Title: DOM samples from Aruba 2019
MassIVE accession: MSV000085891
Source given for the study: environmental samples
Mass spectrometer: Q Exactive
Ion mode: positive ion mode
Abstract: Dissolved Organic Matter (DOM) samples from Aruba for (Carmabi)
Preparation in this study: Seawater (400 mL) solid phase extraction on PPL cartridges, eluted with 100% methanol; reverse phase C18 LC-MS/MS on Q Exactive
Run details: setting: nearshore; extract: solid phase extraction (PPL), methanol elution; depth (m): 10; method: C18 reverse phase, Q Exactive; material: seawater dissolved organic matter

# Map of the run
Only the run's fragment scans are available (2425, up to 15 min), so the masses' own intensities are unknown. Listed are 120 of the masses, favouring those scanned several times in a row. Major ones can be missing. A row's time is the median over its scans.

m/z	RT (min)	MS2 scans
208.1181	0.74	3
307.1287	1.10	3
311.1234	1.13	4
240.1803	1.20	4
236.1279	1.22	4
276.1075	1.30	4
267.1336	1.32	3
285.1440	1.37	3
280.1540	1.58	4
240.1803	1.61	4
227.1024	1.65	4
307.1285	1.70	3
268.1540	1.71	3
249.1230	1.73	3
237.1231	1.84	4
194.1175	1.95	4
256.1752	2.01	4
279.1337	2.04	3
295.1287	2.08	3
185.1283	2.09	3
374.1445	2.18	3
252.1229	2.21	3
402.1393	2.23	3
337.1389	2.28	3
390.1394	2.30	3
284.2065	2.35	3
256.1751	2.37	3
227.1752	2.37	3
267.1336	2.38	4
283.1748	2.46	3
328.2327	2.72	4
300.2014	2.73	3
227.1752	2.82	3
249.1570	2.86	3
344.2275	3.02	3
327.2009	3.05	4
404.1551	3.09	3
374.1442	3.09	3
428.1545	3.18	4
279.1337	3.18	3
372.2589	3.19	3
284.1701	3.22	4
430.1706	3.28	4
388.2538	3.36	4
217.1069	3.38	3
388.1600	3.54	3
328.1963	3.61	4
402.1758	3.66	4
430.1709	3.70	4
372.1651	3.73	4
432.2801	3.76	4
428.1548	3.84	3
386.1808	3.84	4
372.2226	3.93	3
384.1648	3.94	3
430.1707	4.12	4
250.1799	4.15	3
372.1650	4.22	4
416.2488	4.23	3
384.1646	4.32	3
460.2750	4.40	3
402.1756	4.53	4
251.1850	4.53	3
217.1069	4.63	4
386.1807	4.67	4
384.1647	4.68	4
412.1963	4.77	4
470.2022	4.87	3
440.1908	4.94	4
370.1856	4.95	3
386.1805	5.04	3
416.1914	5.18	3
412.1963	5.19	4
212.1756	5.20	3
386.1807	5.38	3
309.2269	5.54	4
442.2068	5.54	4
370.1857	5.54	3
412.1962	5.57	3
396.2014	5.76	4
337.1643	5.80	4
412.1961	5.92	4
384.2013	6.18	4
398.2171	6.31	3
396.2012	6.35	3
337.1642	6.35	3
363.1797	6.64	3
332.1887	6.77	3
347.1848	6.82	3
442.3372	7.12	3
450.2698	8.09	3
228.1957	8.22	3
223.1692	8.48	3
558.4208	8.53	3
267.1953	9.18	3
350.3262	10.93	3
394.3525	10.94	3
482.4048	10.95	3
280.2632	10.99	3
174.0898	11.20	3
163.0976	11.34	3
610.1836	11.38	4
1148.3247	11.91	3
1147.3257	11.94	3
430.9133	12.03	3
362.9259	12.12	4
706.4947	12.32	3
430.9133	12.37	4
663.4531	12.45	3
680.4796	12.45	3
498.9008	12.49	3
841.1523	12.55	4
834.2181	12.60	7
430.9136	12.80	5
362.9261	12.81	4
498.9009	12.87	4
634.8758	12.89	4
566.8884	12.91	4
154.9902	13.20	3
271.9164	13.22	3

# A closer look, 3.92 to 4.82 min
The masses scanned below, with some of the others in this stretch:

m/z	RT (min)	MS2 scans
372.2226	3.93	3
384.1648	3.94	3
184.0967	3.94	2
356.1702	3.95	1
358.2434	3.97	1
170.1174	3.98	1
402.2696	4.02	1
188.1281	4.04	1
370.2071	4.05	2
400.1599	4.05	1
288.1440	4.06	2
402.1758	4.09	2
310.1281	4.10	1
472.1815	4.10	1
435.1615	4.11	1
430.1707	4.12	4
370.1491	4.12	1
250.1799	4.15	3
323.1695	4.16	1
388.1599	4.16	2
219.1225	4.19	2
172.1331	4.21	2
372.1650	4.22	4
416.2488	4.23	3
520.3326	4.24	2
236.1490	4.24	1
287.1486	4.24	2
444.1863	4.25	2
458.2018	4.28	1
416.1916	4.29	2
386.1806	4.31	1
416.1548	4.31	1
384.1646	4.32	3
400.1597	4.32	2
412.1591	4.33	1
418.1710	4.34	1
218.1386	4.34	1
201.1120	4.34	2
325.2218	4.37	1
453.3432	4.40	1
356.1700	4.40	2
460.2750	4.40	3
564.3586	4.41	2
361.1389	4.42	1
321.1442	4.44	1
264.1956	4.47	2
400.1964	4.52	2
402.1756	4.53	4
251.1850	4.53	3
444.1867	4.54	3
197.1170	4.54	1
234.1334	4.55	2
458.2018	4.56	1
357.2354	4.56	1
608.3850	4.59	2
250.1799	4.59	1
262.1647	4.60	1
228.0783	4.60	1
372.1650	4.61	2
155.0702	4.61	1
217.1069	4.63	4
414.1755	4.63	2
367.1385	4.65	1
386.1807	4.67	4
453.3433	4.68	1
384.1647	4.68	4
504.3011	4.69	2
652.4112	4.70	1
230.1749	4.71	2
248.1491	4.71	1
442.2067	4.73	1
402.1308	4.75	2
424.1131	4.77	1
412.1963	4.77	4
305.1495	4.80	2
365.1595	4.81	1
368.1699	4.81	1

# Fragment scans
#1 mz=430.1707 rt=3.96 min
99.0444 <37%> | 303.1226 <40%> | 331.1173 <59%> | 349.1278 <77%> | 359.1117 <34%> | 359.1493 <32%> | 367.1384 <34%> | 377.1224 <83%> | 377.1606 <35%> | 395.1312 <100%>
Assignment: Likely formula C19H24O10 ([M+NH4]+, ion C19H28NO10+). Estimated probability 0.98.
Annotated peaks: m/z 99.0444 C5H7O2+; m/z 303.1226 C17H19O5+; m/z 331.1173 C18H19O6+; m/z 349.1278 C18H21O7+; m/z 367.1384 C18H23O8+ loss of CH5NO2; m/z 377.1224 C19H21O8+ loss of 2 H2O + NH3

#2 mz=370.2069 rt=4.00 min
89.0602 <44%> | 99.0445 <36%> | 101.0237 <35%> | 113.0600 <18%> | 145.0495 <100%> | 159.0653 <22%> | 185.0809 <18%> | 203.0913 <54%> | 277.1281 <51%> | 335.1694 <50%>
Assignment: Likely formula C15H28O9 ([M+NH4]+, ion C15H32NO9+). Estimated probability 0.98.
Annotated peaks: m/z 89.0602 C4H9O2+; m/z 99.0445 C5H7O2+; m/z 101.0237 C4H5O3+; m/z 113.0600 C6H9O2+; m/z 145.0495 C6H9O4+; m/z 159.0653 C7H11O4+; m/z 185.0809 C9H13O4+; m/z 203.0913 C9H15O5+; m/z 277.1281 C12H21O7+; m/z 335.1694 C15H27O8+ loss of H2O + NH3

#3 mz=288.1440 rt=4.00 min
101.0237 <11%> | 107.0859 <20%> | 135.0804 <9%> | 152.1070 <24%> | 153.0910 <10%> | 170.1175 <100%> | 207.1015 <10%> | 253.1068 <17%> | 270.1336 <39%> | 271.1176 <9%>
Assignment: The ion is C13H22NO6+. Estimated probability 0.99.
Annotated peaks: m/z 101.0237 C4H5O3+ loss of C9H17NO3; m/z 107.0859 C8H11+ loss of C5H11NO6; m/z 135.0804 C9H11O+ loss of C4H11NO5; m/z 152.1070 C9H14NO+ loss of C4H8O5; m/z 153.0910 C9H13O2+ loss of C4H9NO4; m/z 170.1175 C9H16NO2+ loss of C4H6O4; m/z 207.1015 C12H15O3+; m/z 253.1068 C13H17O5+ loss of H2O + NH3; m/z 270.1336 C13H20NO5+ loss of H2O; m/z 271.1176 C13H19O6+ loss of NH3

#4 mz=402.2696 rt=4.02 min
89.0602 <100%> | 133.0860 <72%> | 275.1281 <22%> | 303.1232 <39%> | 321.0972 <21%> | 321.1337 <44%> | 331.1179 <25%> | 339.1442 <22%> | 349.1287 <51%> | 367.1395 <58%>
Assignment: Likely formula C17H36O9 ([M+NH4]+, ion C17H40NO9+). Much of the strong signal is not assigned to this ion.

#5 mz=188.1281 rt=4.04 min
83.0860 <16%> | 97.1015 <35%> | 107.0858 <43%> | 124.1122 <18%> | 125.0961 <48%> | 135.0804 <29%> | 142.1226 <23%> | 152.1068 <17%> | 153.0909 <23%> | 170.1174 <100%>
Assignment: Tentatively 9-amino-9-oxononanoic acid, NC(=O)CCCCCCCC(=O)O (C9H17NO3, [M+H]+). Estimated probability 0.53. Class: Fatty Acyls.
Annotated peaks: m/z 83.0860 C6H11+ loss of C3H7NO3; m/z 97.1015 C7H13+ loss of C2H5NO3; m/z 107.0858 C8H11+; m/z 124.1122 C8H14N+ loss of CH2O2 + H2O; m/z 125.0961 C8H13O+ loss of CH5NO2; m/z 135.0804 C9H11O+ loss of 2 H2O + NH3; m/z 142.1226 C8H16NO+ loss of CH2O2; m/z 152.1068 C9H14NO+ loss of 2 H2O; m/z 153.0909 C9H13O2+ loss of H2O + NH3; m/z 170.1174 C9H16NO2+ loss of H2O
Structure candidates for C9H17NO3 [M+H]+, most likely first: 9-amino-9-oxononanoic acid, NC(=O)CCCCCCCC(=O)O, p=0.53; 8-amino-7-oxononanoic acid, CC(N)C(=O)CCCCCC(=O)O, p=0.07; 8-amino-2-methyl-8-oxooctanoic acid, CC(CCCCCC(N)=O)C(=O)O, p=0.05; none of these, p=0.35

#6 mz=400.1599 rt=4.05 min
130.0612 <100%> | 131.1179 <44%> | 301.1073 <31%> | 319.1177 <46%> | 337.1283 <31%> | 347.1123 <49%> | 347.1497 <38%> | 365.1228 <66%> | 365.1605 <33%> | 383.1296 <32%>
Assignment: The ion is C18H26NO9+. A better scan would help confirm this. Estimated probability 0.96.
Annotated peaks: m/z 301.1073 C17H17O5+; m/z 319.1177 C17H19O6+; m/z 337.1283 C17H21O7+ loss of CH5NO2; m/z 347.1123 C18H19O7+ loss of 2 H2O + NH3; m/z 365.1228 C18H21O8+ loss of H2O + NH3

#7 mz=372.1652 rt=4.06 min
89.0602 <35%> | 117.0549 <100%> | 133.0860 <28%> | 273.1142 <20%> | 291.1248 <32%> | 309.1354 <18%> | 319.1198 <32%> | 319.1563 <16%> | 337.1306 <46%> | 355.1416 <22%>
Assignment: The ion is C17H26NO8+. A better scan would help confirm this.

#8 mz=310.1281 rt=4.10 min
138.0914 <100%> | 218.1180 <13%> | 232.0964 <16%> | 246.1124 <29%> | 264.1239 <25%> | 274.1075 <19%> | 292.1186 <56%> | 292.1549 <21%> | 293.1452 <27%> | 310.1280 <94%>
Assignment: Likely formula C15H19NO6 ([M+H]+, ion C15H20NO6+). Estimated probability 0.87.
Annotated peaks: m/z 138.0914 C8H12NO+ loss of C7H8O5; m/z 218.1180 C13H16NO2+ loss of C2H4O4; m/z 232.0964 C13H14NO3+ loss of C2H6O3; m/z 246.1124 C14H16NO3+ loss of CH2O2 + H2O; m/z 264.1239 C14H18NO4+ loss of CH2O2; m/z 274.1075 C15H16NO4+ loss of 2 H2O; m/z 292.1186 C15H18NO5+ loss of H2O; m/z 310.1280 precursor

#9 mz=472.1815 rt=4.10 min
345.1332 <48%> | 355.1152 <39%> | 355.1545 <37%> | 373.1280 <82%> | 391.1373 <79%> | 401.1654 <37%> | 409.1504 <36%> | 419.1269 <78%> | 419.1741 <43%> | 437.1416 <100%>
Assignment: Likely formula C21H26O11 ([M+NH4]+, ion C21H30NO11+). Estimated probability 0.95.
Annotated peaks: m/z 345.1332 C19H21O6+; m/z 373.1280 C20H21O7+; m/z 409.1504 C20H25O9+ loss of CH5NO2

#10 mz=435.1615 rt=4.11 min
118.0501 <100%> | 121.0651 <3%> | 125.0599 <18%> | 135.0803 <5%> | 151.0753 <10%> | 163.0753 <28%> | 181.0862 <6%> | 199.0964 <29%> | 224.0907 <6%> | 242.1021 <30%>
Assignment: Likely formula C17H23NO11 ([M+NH4]+, ion C17H27N2O11+). Estimated probability 0.97.
Annotated peaks: m/z 118.0501 C4H8NO3+; m/z 125.0599 C7H9O2+; m/z 135.0803 C9H11O+; m/z 151.0753 C9H11O2+; m/z 163.0753 C10H11O2+; m/z 181.0862 C10H13O3+; m/z 199.0964 C10H15O4+; m/z 242.1021 C11H16NO5+ loss of C6H11NO6
Structure candidates for C17H23NO11 [M+NH4]+, most likely first: COc1ccccc1OCC(COC(N)=O)OC1OC(C(=O)O)C(O)C(O)C1O, p=0.44; none of these, p=0.56

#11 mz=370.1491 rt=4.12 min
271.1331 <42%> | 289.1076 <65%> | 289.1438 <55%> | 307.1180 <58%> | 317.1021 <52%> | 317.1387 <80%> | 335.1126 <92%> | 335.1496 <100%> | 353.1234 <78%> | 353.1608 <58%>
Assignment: Likely formula C17H20O8 ([M+NH4]+, ion C17H24NO8+). Estimated probability 0.87.
Annotated peaks: m/z 289.1076 C16H17O5+; m/z 307.1180 C16H19O6+ loss of CH5NO2; m/z 317.1021 C17H17O6+ loss of 2 H2O + NH3; m/z 335.1126 C17H19O7+ loss of H2O + NH3; m/z 353.1234 C17H21O8+ loss of NH3

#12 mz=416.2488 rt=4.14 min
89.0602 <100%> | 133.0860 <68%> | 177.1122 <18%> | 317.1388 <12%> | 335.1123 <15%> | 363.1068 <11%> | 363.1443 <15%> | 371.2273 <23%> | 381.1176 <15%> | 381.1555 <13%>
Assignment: Likely formula C17H34O10 ([M+NH4]+, ion C17H38NO10+). Estimated probability 0.89.
Annotated peaks: m/z 89.0602 C4H9O2+; m/z 133.0860 C6H13O3+; m/z 177.1122 C8H17O4+; m/z 371.2273 C16H35O9+ loss of CH3NO
Structure candidates for C17H34O10 [M+NH4]+, most likely first: O=COCCOCCOCCOCCOCCOCCOCCOCCO (in silico), p=0.13; O=C(O)CCOCCOCCOCCOCCOCCOCCOCCO, p=0.08; none of these, p=0.79

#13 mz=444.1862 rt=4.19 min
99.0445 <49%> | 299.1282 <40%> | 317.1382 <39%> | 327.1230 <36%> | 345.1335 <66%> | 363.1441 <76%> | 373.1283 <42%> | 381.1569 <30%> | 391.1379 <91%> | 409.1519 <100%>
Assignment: Likely formula C20H26O10 ([M+NH4]+, ion C20H30NO10+). Estimated probability 0.95.
Annotated peaks: m/z 99.0445 C5H7O2+; m/z 299.1282 C18H19O4+; m/z 317.1382 C18H21O5+; m/z 327.1230 C19H19O5+; m/z 345.1335 C19H21O6+; m/z 363.1441 C19H23O7+; m/z 373.1283 C20H21O7+

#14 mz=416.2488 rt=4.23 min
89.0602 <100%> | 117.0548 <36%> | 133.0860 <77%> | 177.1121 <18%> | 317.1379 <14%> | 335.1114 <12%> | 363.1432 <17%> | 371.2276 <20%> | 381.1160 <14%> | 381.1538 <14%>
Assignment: Tentatively COC(=O)COCCOCCOCCOCCOCCOCCOCCO or a related isomer (C17H34O10, [M+NH4]+). Estimated probability 0.52.
Annotated peaks: m/z 89.0602 C4H9O2+; m/z 117.0548 C5H9O3+; m/z 133.0860 C6H13O3+; m/z 177.1121 C8H17O4+; m/z 371.2276 C16H35O9+ loss of CH3NO
Structure candidates for C17H34O10 [M+NH4]+, most likely first: COC(=O)COCCOCCOCCOCCOCCOCCOCCO, p=0.38; none of these, p=0.62

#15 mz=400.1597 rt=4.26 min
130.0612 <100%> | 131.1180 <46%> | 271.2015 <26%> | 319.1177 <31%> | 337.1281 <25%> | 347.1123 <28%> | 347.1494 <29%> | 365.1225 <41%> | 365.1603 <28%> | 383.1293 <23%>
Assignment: The ion is C18H26NO9+.

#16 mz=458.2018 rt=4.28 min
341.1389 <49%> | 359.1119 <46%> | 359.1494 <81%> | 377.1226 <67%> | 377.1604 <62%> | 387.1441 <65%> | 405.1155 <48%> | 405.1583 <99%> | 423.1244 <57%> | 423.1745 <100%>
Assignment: The ion is C21H32NO10+. Estimated probability 0.99.
Annotated peaks: m/z 341.1389 C20H21O5+; m/z 359.1119 C19H19O7+; m/z 359.1494 C20H23O6+; m/z 377.1226 C19H21O8+; m/z 377.1604 C20H25O7+; m/z 387.1441 C21H23O7+

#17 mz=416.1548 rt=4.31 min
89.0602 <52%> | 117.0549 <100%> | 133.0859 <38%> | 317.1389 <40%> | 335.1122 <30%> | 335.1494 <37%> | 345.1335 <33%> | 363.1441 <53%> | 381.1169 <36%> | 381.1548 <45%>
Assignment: Likely formula C18H22O10 ([M+NH4]+, ion C18H26NO10+). Estimated probability 0.80.
Annotated peaks: m/z 89.0602 C4H9O2+; m/z 117.0549 C5H9O3+; m/z 133.0859 C6H13O3+; m/z 335.1122 C17H19O7+

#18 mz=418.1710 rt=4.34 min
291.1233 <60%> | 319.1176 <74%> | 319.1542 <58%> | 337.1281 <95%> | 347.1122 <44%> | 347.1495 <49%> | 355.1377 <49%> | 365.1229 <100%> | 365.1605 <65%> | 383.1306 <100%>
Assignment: Likely formula C18H24O10 ([M+NH4]+, ion C18H28NO10+). Estimated probability 0.91.
Annotated peaks: m/z 291.1233 C16H19O5+; m/z 319.1176 C17H19O6+; m/z 337.1281 C17H21O7+; m/z 347.1122 C18H19O7+; m/z 365.1229 C18H21O8+ loss of 2 H2O + NH3

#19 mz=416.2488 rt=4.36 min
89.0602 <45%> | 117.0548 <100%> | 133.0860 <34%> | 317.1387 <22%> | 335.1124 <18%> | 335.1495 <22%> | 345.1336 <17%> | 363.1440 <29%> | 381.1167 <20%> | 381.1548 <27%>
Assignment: Ion formula probably C17H38NO10+. A better scan would help confirm this. Much of the strong signal is not assigned to this ion.

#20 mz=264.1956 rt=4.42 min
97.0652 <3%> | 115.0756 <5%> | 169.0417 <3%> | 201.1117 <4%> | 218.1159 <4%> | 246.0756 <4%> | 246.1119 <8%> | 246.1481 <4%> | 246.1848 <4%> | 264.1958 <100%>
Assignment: Likely formula C16H25NO2 ([M+H]+, ion C16H26NO2+).

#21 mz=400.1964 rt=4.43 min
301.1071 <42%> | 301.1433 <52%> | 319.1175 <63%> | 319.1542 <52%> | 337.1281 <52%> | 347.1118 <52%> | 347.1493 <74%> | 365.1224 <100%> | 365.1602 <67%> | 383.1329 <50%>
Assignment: Likely formula C19H26O8 ([M+NH4]+, ion C19H30NO8+). Estimated probability 0.96.
Annotated peaks: m/z 301.1071 C17H17O5+; m/z 301.1433 C18H21O4+; m/z 319.1175 C17H19O6+; m/z 319.1542 C18H23O5+; m/z 337.1281 C17H21O7+; m/z 347.1493 C19H23O6+ loss of 2 H2O + NH3; m/z 365.1602 C19H25O7+ loss of H2O + NH3

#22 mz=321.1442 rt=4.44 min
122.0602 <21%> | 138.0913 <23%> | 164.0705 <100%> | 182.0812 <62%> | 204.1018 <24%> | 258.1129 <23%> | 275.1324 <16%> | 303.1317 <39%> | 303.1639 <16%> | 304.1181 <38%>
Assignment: Neutral losses: NH3 to 304.1181. Low-mass fragments fit 138.0913 C8H12NO+, 122.0602 C7H8NO+.

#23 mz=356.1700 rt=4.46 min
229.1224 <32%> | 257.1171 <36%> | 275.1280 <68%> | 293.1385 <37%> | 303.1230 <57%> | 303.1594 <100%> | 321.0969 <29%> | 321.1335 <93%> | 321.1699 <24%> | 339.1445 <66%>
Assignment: Likely formula C17H22O7 ([M+NH4]+, ion C17H26NO7+). Estimated probability 0.96.
Annotated peaks: m/z 229.1224 C15H17O2+; m/z 257.1171 C16H17O3+; m/z 275.1280 C16H19O4+; m/z 293.1385 C16H21O5+ loss of CH5NO2; m/z 303.1230 C17H19O5+ loss of 2 H2O + NH3; m/z 321.1335 C17H21O6+ loss of H2O + NH3; m/z 339.1445 C17H23O7+ loss of NH3

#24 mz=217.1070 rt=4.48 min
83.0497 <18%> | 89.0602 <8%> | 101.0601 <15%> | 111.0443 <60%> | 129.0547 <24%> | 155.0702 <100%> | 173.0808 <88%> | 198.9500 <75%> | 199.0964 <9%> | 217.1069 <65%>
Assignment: Tentatively Lactone G (AA-DEG), O=C1CCCCC(=O)OCCOCCO1 (C10H16O5, [M+H]+). Estimated probability 0.53.
Annotated peaks: m/z 83.0497 C5H7O+ loss of C5H10O4; m/z 89.0602 C4H9O2+ loss of C6H8O3; m/z 101.0601 C5H9O2+ loss of C5H8O3; m/z 111.0443 C6H7O2+ loss of C4H10O3; m/z 129.0547 C6H9O3+ loss of C4H8O2; m/z 155.0702 C8H11O3+ loss of C2H6O2; m/z 173.0808 C8H13O4+ loss of C2H4O; m/z 199.0964 C10H15O4+ loss of H2O; m/z 217.1069 precursor
Structure candidates for C10H16O5 [M+H]+, most likely first: Lactone G (AA-DEG), O=C1CCCCC(=O)OCCOCCO1, p=0.53; none of these, p=0.47

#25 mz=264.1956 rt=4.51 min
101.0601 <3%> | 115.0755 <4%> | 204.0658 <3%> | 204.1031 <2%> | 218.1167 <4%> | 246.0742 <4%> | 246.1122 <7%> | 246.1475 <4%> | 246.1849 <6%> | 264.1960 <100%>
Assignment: Likely formula C16H25NO2 ([M+H]+, ion C16H26NO2+). Estimated probability 0.73.
Annotated peaks: m/z 101.0601 C5H9O2+ loss of C11H17N; m/z 115.0755 C6H11O2+ loss of C10H15N; m/z 246.1849 C16H24NO+ loss of H2O; m/z 264.1960 precursor
Structure candidates for C16H25NO2 [M+H]+, most likely first: Hydroxy-alpha-sanshool, CC=CC=CC=CCCC=CC(=O)NCC(C)(C)O, p=0.14; 6alpha-Hydroxylycopodine, CC1CC2C(O)C(=O)C3CCCN4CCCC2C34C1, p=0.08; Annofoline, CC1CC23C4CCCN2CCCC3C(CC4O)C1=O, p=0.05; none of these, p=0.73

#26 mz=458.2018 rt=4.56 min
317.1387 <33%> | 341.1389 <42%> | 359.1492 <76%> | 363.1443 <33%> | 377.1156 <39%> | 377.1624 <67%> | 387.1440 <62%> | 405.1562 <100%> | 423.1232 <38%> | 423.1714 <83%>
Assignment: The ion is C21H32NO10+. Estimated probability 0.99.
Annotated peaks: m/z 317.1387 C18H21O5+; m/z 341.1389 C20H21O5+; m/z 359.1492 C20H23O6+; m/z 363.1443 C19H23O7+; m/z 387.1440 C21H23O7+

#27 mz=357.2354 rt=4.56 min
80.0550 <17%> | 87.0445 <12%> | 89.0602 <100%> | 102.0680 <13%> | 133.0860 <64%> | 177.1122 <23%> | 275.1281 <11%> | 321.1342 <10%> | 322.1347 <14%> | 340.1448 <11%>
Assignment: Low-mass fragments fit 133.0860 C6H13O3+, 89.0602 C4H9O2+, 87.0445 C4H7O2+.

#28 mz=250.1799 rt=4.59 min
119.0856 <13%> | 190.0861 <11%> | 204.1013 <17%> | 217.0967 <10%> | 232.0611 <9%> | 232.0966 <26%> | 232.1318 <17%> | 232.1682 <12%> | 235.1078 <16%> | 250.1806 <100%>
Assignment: Ion formula probably C15H24NO2+.

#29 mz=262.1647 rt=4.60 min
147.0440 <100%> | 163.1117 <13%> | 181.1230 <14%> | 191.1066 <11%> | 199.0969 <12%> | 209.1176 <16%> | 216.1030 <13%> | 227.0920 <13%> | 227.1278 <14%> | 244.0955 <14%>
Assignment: Likely formula C12H20O5 ([M+NH4]+, ion C12H24NO5+).

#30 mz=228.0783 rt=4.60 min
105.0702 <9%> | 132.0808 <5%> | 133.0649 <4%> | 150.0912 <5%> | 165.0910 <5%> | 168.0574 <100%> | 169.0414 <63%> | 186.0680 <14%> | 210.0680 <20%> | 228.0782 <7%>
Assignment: Likely formula C11H14ClNO2 ([M+H]+, ion C11H15ClNO2+). Estimated probability 0.78.
Annotated peaks: m/z 105.0702 C8H9+ loss of C3H6ClNO2; m/z 132.0808 C9H10N+ loss of C2H5ClO2; m/z 133.0649 C9H9O+ loss of C2H6ClNO; m/z 150.0912 C9H12NO+ loss of C2H3ClO; m/z 165.0910 C10H13O2+ loss of CH2ClN; m/z 168.0574 C9H11ClN+ loss of C2H4O2; m/z 169.0414 C9H10ClO+ loss of C2H5NO; m/z 186.0680 C9H13ClNO+ loss of C2H2O; m/z 210.0680 C11H13ClNO+ loss of H2O; m/z 228.0782 precursor

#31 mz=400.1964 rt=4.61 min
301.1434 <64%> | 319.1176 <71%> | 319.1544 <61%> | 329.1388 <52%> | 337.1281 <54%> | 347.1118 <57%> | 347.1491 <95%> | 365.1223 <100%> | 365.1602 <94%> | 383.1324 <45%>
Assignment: Likely formula C19H26O8 ([M+NH4]+, ion C19H30NO8+). Estimated probability 0.97.
Annotated peaks: m/z 301.1434 C18H21O4+; m/z 319.1176 C17H19O6+; m/z 319.1544 C18H23O5+; m/z 329.1388 C19H21O5+; m/z 337.1281 C17H21O7+; m/z 347.1491 C19H23O6+ loss of 2 H2O + NH3; m/z 365.1602 C19H25O7+ loss of H2O + NH3

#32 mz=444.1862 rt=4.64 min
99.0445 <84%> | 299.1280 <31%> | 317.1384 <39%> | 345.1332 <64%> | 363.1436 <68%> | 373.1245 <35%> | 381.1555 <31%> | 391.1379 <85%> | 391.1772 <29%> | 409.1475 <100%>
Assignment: Likely formula C20H26O10 ([M+NH4]+, ion C20H30NO10+). Estimated probability 0.96.
Annotated peaks: m/z 99.0445 C5H7O2+; m/z 299.1280 C18H19O4+; m/z 317.1384 C18H21O5+; m/z 345.1332 C19H21O6+; m/z 363.1436 C19H23O7+; m/z 381.1555 C19H25O8+ loss of CH5NO2

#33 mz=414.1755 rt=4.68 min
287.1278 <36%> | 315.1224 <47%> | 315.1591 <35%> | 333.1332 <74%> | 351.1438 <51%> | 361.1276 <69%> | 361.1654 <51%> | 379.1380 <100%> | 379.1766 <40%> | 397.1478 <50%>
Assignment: Likely formula C19H24O9 ([M+NH4]+, ion C19H28NO9+). Estimated probability 0.97.
Annotated peaks: m/z 287.1278 C17H19O4+; m/z 315.1224 C18H19O5+; m/z 333.1332 C18H21O6+; m/z 351.1438 C18H23O7+ loss of CH5NO2; m/z 361.1276 C19H21O7+ loss of 2 H2O + NH3

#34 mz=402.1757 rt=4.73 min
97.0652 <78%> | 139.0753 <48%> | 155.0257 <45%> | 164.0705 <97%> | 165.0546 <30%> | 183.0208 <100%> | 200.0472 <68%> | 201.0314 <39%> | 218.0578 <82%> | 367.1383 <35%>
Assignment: Ion formula probably C18H28NO9+. Estimated probability 0.79.
Annotated peaks: m/z 97.0652 C6H9O+; m/z 139.0753 C8H11O2+; m/z 164.0705 C9H10NO2+; m/z 165.0546 C9H9O3+; m/z 200.0472 C12H8O3+•; m/z 218.0578 C12H10O4+•; m/z 367.1383 C18H23O8+ loss of H2O + NH3

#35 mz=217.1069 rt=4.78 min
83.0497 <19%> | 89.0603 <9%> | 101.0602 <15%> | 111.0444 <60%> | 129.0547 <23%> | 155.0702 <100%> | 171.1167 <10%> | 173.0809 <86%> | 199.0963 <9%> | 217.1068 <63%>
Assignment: The ion is C10H17O5+. Estimated probability 0.99.
Annotated peaks: m/z 83.0497 C5H7O+ loss of C5H10O4; m/z 89.0603 C4H9O2+ loss of C6H8O3; m/z 101.0602 C5H9O2+ loss of C5H8O3; m/z 111.0444 C6H7O2+ loss of C4H10O3; m/z 129.0547 C6H9O3+ loss of C4H8O2; m/z 155.0702 C8H11O3+ loss of C2H6O2; m/z 173.0809 C8H13O4+ loss of C2H4O; m/z 199.0963 C10H15O4+ loss of H2O; m/z 217.1068 precursor

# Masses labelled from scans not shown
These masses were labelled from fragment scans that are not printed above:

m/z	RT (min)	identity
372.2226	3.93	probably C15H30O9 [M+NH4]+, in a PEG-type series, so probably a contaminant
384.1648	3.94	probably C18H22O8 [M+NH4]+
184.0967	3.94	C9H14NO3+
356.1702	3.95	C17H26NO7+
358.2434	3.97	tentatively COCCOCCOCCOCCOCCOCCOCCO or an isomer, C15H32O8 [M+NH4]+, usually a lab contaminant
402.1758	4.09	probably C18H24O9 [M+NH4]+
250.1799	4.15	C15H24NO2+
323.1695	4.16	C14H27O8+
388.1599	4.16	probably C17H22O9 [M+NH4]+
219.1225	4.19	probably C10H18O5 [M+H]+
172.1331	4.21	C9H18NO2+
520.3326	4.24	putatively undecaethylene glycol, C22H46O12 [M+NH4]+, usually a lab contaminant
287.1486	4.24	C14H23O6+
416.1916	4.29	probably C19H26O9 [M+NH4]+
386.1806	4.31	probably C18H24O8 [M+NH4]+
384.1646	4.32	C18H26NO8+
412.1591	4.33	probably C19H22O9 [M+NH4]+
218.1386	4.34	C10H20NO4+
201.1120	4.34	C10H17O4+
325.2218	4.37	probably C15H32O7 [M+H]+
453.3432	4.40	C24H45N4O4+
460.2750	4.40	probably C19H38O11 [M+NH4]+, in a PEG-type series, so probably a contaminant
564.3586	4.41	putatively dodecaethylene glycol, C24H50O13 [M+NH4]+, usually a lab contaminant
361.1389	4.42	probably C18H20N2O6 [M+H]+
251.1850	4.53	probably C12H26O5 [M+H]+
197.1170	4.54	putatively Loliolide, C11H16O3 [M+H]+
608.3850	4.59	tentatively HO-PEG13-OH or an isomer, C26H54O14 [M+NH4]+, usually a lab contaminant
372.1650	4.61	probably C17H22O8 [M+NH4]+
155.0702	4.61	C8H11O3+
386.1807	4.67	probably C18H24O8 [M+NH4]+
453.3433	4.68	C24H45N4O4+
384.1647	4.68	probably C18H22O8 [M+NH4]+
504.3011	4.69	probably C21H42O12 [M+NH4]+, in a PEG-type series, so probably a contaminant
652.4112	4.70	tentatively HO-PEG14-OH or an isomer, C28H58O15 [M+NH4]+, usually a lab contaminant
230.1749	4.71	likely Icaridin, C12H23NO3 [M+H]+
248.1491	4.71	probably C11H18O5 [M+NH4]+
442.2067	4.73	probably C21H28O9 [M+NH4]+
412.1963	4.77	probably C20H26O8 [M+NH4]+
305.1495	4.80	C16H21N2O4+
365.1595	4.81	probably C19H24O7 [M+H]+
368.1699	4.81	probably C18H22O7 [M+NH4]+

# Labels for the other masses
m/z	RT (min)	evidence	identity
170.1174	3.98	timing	probably [M+H-H2O]+ of the molecule that gives 188.1281 (tentatively 9-amino-9-oxononanoic acid)
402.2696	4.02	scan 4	probably C17H36O9 [M+NH4]+ (the spectrum may be mixed)
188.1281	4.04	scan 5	tentatively 9-amino-9-oxononanoic acid, C9H17NO3 [M+H]+
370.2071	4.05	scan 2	probably C15H28O9 [M+NH4]+
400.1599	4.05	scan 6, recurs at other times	probably C18H26NO9+ (perhaps background, or a peak's tail)
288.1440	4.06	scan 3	C13H22NO6+
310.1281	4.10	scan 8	probably C15H19NO6 [M+H]+
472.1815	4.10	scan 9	probably C21H26O11 [M+NH4]+
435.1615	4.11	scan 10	probably C17H23NO11 [M+NH4]+
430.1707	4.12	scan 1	probably C19H24O10 [M+NH4]+
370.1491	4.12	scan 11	probably C17H20O8 [M+NH4]+
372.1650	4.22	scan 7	probably C17H26NO8+
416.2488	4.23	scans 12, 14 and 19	tentatively COC(=O)COCCOCCOCCOCCOCCOCCOCCO or an isomer, C17H34O10 [M+NH4]+, usually a lab contaminant
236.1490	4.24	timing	probably [M+NH4]+ of the molecule that gives 219.1225 (C10H18O5)
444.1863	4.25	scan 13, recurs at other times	probably C20H26O10 [M+NH4]+ (perhaps background, or a peak's tail)
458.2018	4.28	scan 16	C21H32NO10+
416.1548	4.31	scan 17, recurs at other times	probably C18H22O10 [M+NH4]+ (perhaps background, or a peak's tail)
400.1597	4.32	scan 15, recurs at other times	probably C18H26NO9+ (perhaps background, or a peak's tail)
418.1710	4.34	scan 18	probably C18H24O10 [M+NH4]+
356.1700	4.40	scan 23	probably C17H22O7 [M+NH4]+
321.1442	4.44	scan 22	unassigned
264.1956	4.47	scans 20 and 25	probably C16H25NO2 [M+H]+
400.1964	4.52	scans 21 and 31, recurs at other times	probably C19H26O8 [M+NH4]+ (perhaps background, or a peak's tail)
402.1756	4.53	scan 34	tentatively C18H28NO9+
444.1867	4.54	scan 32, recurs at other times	probably C20H26O10 [M+NH4]+ (perhaps background, or a peak's tail)
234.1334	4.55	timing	probably [M+NH4]+ of the molecule that gives 217.1069 (tentatively Lactone G (AA-DEG)), usually a lab contaminant
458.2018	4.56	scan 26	C21H32NO10+
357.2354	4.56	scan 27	unassigned
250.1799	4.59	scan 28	tentatively C15H24NO2+
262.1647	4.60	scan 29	probably C12H20O5 [M+NH4]+
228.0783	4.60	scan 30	probably C11H14ClNO2 [M+H]+
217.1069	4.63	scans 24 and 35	tentatively Lactone G (AA-DEG), C10H16O5 [M+H]+, usually a lab contaminant
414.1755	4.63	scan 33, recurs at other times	probably C19H24O9 [M+NH4]+ (perhaps background, or a peak's tail)
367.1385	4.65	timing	probably [M+H]+ of the molecule that gives 384.1647 (C18H22O8)
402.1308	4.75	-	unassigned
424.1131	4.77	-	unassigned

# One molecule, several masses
- At 4.04 min, 2 masses probably come from one molecule, tentatively 9-amino-9-oxononanoic acid (C9H17NO3): 188.1281 [M+H]+ and 170.1174 [M+H-H2O]+.
- At 4.19 min, 2 masses probably come from one molecule, C10H18O5: 219.1225 [M+H]+ and 236.1490 [M+NH4]+.
- At 4.63 min, 2 masses probably come from one molecule, tentatively Lactone G (AA-DEG) (C10H16O5), usually a lab contaminant: 217.1069 [M+H]+ and 234.1334 [M+NH4]+.
- At 4.68 min, 2 masses probably come from one molecule, C18H22O8: 384.1647 [M+NH4]+ and 367.1385 [M+H]+.